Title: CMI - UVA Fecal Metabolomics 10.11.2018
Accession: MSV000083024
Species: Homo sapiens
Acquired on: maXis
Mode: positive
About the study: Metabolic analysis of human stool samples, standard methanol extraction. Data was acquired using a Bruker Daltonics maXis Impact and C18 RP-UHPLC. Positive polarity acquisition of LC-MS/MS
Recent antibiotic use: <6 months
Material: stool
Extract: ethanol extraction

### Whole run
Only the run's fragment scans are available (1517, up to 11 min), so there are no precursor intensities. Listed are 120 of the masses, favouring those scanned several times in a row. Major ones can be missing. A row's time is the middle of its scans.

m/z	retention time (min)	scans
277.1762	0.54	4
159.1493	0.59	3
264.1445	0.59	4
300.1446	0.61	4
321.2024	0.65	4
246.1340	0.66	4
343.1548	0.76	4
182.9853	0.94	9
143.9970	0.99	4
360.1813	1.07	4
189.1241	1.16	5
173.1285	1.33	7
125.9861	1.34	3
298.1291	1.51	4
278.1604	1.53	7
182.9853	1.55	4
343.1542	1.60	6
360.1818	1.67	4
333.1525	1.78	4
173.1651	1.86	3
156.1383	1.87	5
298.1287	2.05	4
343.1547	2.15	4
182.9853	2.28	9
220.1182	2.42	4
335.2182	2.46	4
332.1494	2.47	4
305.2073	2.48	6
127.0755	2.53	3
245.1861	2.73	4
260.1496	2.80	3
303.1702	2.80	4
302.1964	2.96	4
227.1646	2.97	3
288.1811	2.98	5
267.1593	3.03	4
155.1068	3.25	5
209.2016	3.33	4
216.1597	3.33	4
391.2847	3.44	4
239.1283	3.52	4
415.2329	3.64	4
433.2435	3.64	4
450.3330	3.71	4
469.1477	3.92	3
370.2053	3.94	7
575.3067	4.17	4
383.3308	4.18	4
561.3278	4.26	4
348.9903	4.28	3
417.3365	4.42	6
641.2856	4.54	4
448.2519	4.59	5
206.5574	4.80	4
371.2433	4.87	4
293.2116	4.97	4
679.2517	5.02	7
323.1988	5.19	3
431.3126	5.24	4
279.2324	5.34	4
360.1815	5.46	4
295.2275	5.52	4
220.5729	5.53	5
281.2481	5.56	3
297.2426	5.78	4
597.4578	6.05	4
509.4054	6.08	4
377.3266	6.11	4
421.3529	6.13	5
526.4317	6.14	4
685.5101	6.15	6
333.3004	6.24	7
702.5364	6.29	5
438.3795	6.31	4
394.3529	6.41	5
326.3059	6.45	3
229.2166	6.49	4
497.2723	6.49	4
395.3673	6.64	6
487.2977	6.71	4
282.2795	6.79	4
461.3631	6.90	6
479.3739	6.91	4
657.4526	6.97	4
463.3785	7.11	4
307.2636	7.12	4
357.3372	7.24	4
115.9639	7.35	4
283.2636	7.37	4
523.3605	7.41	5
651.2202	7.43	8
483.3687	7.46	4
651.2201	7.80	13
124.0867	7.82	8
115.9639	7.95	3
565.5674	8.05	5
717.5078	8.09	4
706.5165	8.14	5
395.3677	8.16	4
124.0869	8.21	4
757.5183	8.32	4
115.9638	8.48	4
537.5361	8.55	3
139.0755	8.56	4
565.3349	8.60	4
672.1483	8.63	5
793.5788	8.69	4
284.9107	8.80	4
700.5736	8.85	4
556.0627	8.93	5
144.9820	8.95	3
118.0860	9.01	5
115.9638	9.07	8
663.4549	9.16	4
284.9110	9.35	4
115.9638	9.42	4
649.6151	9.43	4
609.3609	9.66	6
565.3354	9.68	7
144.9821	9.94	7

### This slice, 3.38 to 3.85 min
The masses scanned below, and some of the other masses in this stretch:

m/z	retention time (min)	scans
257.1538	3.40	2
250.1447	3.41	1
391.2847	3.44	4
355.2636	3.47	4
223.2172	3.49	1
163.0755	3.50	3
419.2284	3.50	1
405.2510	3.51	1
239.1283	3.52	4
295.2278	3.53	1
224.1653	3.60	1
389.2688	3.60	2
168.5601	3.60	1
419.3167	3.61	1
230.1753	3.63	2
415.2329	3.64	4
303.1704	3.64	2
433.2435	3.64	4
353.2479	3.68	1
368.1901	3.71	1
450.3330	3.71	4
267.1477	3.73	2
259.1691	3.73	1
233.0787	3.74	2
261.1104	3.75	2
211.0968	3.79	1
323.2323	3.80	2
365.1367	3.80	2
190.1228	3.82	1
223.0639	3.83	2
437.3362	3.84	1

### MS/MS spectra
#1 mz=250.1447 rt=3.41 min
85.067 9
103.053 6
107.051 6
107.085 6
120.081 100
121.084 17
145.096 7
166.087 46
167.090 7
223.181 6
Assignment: The ion is C14H20NO3+. Class: Carboxylic acids and derivatives.
Peak assignments: 166.087 C9H12NO2+; 120.081 C8H10N+; 107.085 C8H11+; 103.053 C8H7+

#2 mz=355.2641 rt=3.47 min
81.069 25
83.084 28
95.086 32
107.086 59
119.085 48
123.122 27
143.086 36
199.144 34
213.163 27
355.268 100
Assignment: Candidate ion formulas, none certain: C24H35O2+ 0.74. If C24H35O2+: peaks explained: 213.163 C16H21+, 143.086 C11H11+, 119.085 C9H11+, 107.086 C8H11+, 95.086 C7H11+. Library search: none.

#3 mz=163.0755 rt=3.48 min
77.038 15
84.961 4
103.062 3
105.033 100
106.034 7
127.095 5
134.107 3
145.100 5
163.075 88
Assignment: Ion C10H11O2+, likely [M+H]+ of C10H10O2; structure open. A better scan would help confirm this.
Peak assignments: 163.075 C10H11O2+ precursor; 105.033 C7H5O+; 77.038 C6H5+
Chance of each structure: CC(C)C(=O)c1ccc(O)c(O)c1 as [M+H-H2O]+ 11%; Benzoylacetone, CC(=O)CC(=O)c1ccccc1 as [M+H]+ 8%; Allyl benzoate, C=CCOC(=O)c1ccccc1 as [M+H]+ 5%; other 76%

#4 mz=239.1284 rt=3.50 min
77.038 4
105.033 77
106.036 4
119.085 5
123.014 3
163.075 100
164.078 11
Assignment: Ion C13H19O4+, likely [M+H]+ of C13H18O4; structure open. A better scan would help confirm this.
Peak assignments: 163.075 C10H11O2+; 119.085 C9H11+; 105.033 C7H5O+; 77.038 C6H5+
Chance of each structure for C13H18O4 [M+H]+: 1-(2-hydroxypropoxy)propan-2-yl benzoate, CC(O)COCC(C)OC(=O)c1ccccc1 17%; 1-(1-hydroxypropan-2-yloxy)propan-2-yl benzoate, CC(CO)OCC(C)OC(=O)c1ccccc1 8%; 2-(2-hydroxypropoxy)propyl benzoate, CC(O)COC(C)COC(=O)c1ccccc1 8%; 3-(3-hydroxypropoxy)propyl benzoate, O=C(OCCCOCCCO)c1ccccc1 5%; 2-(1-hydroxypropan-2-yloxy)propyl benzoate, CC(CO)OC(C)COC(=O)c1ccccc1 4%; other 58%

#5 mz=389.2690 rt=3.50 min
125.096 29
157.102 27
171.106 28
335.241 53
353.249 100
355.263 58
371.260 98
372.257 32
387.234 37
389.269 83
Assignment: The ion is C24H37O4+.

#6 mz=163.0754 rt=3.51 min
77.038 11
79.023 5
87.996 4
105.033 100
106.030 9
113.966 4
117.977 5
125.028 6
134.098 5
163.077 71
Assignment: The ion is C10H11O2+. A better scan would help confirm this.
Peak assignments: 163.077 C10H11O2+ precursor; 105.033 C7H5O+; 77.038 C6H5+
Chance of each structure: Allyl benzoate, C=CCOC(=O)c1ccccc1 as [M+H]+ 34%; Benzoylacetone, CC(=O)CC(=O)c1ccccc1 as [M+H]+ 10%; 3-hydroxypropyl benzoate, O=C(OCCCO)c1ccccc1 as [M+H-H2O]+ 5%; other 51%

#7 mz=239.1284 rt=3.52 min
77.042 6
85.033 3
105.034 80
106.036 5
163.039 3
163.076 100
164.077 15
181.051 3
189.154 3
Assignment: Ion C13H19O4+, likely [M+H]+ of C13H18O4; structure open. A better scan would help confirm this.
Peak assignments: 163.076 C10H11O2+; 105.034 C7H5O+
Chance of each structure for C13H18O4 [M+H]+: 1-(2-hydroxypropoxy)propan-2-yl benzoate, CC(O)COCC(C)OC(=O)c1ccccc1 17%; 1-(1-hydroxypropan-2-yloxy)propan-2-yl benzoate, CC(CO)OCC(C)OC(=O)c1ccccc1 8%; 2-(2-hydroxypropoxy)propyl benzoate, CC(O)COC(C)COC(=O)c1ccccc1 8%; 3-(3-hydroxypropoxy)propyl benzoate, O=C(OCCCOCCCO)c1ccccc1 5%; 2-(1-hydroxypropan-2-yloxy)propyl benzoate, CC(CO)OC(C)COC(=O)c1ccccc1 4%; other 58%

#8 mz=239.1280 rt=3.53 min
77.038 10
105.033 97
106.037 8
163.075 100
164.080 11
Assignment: Ion C13H19O4+, likely [M+H]+ of C13H18O4; structure open. Class: Benzene and substituted derivatives.
Peak assignments: 163.075 C10H11O2+; 105.033 C7H5O+; 77.038 C6H5+

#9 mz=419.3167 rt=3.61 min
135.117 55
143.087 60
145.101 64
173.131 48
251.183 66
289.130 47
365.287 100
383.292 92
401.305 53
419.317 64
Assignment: Ion formula probably C26H43O4+.

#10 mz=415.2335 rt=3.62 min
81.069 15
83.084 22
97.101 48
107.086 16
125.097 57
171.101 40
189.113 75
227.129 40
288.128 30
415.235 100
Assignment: Low-mass fragments fit 107.086 C8H11+, 97.101 C7H13+. No formula scored well. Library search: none.

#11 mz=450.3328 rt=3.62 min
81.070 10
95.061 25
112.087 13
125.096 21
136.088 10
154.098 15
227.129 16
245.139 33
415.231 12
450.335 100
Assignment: Low-mass fragments fit 125.096 C8H13O+, 112.087 C5H10N3+, 95.061 C5H7N2+, 81.070 C6H9+. No formula scored well. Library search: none.

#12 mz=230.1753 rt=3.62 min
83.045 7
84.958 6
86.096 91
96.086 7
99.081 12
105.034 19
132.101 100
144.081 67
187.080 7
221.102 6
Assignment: Ion C12H24NO3+, likely [M+H]+ of C12H23NO3; structure open. Class: Carboxylic acids and derivatives.
Peak assignments: 132.101 C6H14NO2+; 105.034 C7H5O+; 99.081 C6H11O+; 86.096 C5H12N+
Chance of each structure for C12H23NO3 [M+H]+: 2-(4-methylpentanoylamino)hexanoic acid, CCCCC(NC(=O)CCC(C)C)C(=O)O 5%; 2-(hexanoylamino)-3-methylpentanoic acid, CCCCCC(=O)NC(C(=O)O)C(C)CC (in silico) 4%; 4-methyl-2-(4-methylpentanoylamino)pentanoic acid, CC(C)CCC(=O)NC(CC(C)C)C(=O)O (in silico) 3%; other 88%

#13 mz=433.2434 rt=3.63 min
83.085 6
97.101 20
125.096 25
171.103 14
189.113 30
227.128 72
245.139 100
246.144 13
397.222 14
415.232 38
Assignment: Ion formula probably C21H37O9+.
Peak assignments: 415.232 C21H35O8+; 397.222 C21H33O7+; 245.139 C12H21O5+; 227.128 C12H19O4+; 125.096 C8H13O+; 97.101 C7H13+; 83.085 C6H11+

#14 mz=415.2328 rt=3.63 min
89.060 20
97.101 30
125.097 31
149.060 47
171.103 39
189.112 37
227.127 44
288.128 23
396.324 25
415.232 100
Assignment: Ion formula probably C21H35O8+.
Peak assignments: 415.232 C21H35O8+ precursor; 227.127 C12H19O4+; 189.112 C9H17O4+; 149.060 C9H9O2+; 125.097 C8H13O+; 97.101 C7H13+; 89.060 C4H9O2+

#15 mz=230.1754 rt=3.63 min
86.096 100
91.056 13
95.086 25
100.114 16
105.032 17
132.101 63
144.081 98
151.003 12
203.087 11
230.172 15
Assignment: Ion C12H24NO3+, likely [M+H]+ of C12H23NO3; structure open.

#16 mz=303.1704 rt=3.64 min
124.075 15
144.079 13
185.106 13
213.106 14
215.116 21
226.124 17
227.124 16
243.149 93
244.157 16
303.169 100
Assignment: Ion C17H23N2O3+, likely [M+H]+ of C17H22N2O3; structure open.
Peak assignments: 303.169 C17H23N2O3+ precursor; 244.157 C15H20N2O+•; 243.149 C15H19N2O+; 185.106 C12H13N2+; 124.075 C7H10NO+

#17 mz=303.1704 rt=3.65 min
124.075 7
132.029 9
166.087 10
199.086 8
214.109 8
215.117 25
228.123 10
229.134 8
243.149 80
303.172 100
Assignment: Neutral losses: C2H4O2 to 243.149. Candidate ion formulas, none certain: C17H23N2O3+ 0.48. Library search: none.

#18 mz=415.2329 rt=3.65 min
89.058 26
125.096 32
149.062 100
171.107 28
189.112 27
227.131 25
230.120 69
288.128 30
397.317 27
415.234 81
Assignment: The ion is C21H35O8+. A better scan would help confirm this.

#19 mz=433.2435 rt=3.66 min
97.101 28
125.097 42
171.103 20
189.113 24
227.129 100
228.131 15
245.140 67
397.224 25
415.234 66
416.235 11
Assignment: Ion formula probably C21H37O9+. A better scan would help confirm this.

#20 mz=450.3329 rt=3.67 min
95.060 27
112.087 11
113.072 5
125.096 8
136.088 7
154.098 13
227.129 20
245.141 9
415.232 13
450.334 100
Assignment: Low-mass fragments fit 154.098 C7H12N3O+, 125.096 C8H13O+, 112.087 C5H10N3+, 95.060 C5H7N2+. No formula scored well. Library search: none.

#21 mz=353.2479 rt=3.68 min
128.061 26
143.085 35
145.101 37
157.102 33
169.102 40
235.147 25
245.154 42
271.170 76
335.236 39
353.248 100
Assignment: The ion is C24H33O2+. Class: Steroids and steroid derivatives.
Peak assignments: 353.248 C24H33O2+ precursor; 335.236 C24H31O+; 245.154 C16H21O2+; 235.147 C18H19+; 169.102 C13H13+; 157.102 C12H13+; 145.101 C11H13+; 143.085 C11H11+

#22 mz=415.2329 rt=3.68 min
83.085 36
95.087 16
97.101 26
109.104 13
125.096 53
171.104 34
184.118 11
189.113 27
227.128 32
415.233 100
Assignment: Ion formula probably C21H35O8+.

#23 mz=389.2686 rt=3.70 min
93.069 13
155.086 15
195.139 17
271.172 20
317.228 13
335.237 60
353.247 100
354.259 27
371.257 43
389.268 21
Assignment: The ion is C24H37O4+. Class: Steroids and steroid derivatives.
Peak assignments: 389.268 C24H37O4+ precursor; 371.257 C24H35O3+; 353.247 C24H33O2+; 335.237 C24H31O+; 195.139 C12H19O2+; 155.086 C12H11+
Chance of each structure: 3,12-Diketocholanic acid, CC(CCC(=O)O)C1CCC2C3CCC4CC(=O)CCC4(C)C3CC(=O)C12C as [M+H]+ 8%; CC(CCC(=O)O)C1CCC2C3C(O)C(O)C4CC(O)CCC4(C)C3CC(O)C12C as [M+H-2H2O]+ 8%; CC(CCC(=O)O)C1CC(=O)C2=C3CCC4CC(O)CCC4(C)C3CCC21C as [M+H]+ 5%; other 79%

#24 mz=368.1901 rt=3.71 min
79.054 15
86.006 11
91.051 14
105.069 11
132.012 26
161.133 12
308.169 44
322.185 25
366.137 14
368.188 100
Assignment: Ion formula probably C19H30NO4S+. A better scan would help confirm this.

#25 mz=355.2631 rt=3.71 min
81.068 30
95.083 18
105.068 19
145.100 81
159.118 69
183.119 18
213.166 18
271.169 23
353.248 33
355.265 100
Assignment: The ion is C24H35O2+. A better scan would help confirm this.

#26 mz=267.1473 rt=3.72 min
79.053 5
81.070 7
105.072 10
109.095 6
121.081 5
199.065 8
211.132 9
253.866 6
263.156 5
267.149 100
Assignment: Low-mass fragments fit 81.070 C6H9+. No formula scored well. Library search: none.

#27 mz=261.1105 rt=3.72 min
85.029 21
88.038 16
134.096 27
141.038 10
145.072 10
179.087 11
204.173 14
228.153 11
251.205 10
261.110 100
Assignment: No formula scored well. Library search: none.

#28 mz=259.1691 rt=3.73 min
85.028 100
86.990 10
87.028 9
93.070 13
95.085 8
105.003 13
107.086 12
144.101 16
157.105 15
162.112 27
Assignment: Ion formula probably C17H23O2+.
Peak assignments: 107.086 C8H11+; 95.085 C7H11+; 93.070 C7H9+; 85.028 C4H5O2+

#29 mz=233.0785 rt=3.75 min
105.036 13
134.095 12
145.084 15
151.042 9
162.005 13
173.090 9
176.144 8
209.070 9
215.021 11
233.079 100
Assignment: Ion formula probably C11H14NaO4+. A better scan would help confirm this.

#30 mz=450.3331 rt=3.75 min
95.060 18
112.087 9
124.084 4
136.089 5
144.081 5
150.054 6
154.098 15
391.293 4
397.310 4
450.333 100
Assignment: Low-mass fragments fit 154.098 C7H12N3O+, 150.054 C8H8NO2+, 112.087 C5H10N3+. No formula scored well. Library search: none.

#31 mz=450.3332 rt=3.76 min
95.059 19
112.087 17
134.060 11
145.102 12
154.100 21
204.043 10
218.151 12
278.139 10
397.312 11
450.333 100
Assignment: Low-mass fragments fit 112.087 C5H10N3+. No formula scored well. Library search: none.

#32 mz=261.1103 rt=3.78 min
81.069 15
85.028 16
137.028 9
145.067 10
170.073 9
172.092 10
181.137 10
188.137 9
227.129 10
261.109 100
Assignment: Ion formula probably C13H18NaO4+. A better scan would help confirm this.

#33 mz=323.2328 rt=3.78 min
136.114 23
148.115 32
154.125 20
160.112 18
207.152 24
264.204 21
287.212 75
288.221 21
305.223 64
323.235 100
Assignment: Neutral losses: 2 H2O to 287.212. Low-mass fragments fit 160.112 C11H14N+. No formula scored well. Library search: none.

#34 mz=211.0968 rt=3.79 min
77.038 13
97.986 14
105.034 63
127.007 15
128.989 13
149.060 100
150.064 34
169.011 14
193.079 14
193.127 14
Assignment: Ion C11H15O4+, likely [M+H]+ of C11H14O4; structure open.

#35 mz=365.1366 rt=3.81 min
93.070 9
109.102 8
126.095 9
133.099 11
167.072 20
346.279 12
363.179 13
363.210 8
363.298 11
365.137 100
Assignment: Ion formula probably C20H22NaO5+. A better scan would help confirm this.

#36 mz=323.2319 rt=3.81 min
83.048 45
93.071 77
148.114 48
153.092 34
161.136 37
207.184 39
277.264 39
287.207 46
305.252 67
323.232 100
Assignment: Ion formula probably C18H31N2O3+. A better scan would help confirm this.

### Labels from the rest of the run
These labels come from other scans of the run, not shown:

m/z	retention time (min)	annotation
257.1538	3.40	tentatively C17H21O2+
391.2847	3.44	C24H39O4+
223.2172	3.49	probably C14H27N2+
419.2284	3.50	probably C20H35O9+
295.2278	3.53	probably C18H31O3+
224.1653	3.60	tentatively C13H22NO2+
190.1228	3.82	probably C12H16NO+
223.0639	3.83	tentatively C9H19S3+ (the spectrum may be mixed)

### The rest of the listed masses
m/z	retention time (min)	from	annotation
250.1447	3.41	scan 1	C14H20NO3+
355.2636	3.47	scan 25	probably C24H35O2+
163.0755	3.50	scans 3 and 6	probably C10H10O2 [M+H]+
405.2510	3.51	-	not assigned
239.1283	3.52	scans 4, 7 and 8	probably C13H18O4 [M+H]+
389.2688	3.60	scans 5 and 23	probably C24H37O4+
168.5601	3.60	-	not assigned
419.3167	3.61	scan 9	tentatively C26H43O4+
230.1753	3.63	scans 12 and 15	probably C12H23NO3 [M+H]+
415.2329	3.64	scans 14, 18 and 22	tentatively C21H35O8+
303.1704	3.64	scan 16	probably C17H22N2O3 [M+H]+
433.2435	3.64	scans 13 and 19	tentatively C21H37O9+
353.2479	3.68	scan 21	C24H33O2+
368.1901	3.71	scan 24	tentatively C19H30NO4S+
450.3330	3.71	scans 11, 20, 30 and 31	not assigned
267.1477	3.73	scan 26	not assigned
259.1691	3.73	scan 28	tentatively C17H23O2+
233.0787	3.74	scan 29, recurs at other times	tentatively C11H14NaO4+ (perhaps background, or a peak's tail)
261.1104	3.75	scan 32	tentatively C13H18NaO4+
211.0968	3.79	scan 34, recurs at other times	probably C11H14O4 [M+H]+ (perhaps background, or a peak's tail)
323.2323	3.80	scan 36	tentatively C18H31N2O3+
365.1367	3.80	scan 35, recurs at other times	tentatively C20H22NaO5+ (perhaps background, or a peak's tail)
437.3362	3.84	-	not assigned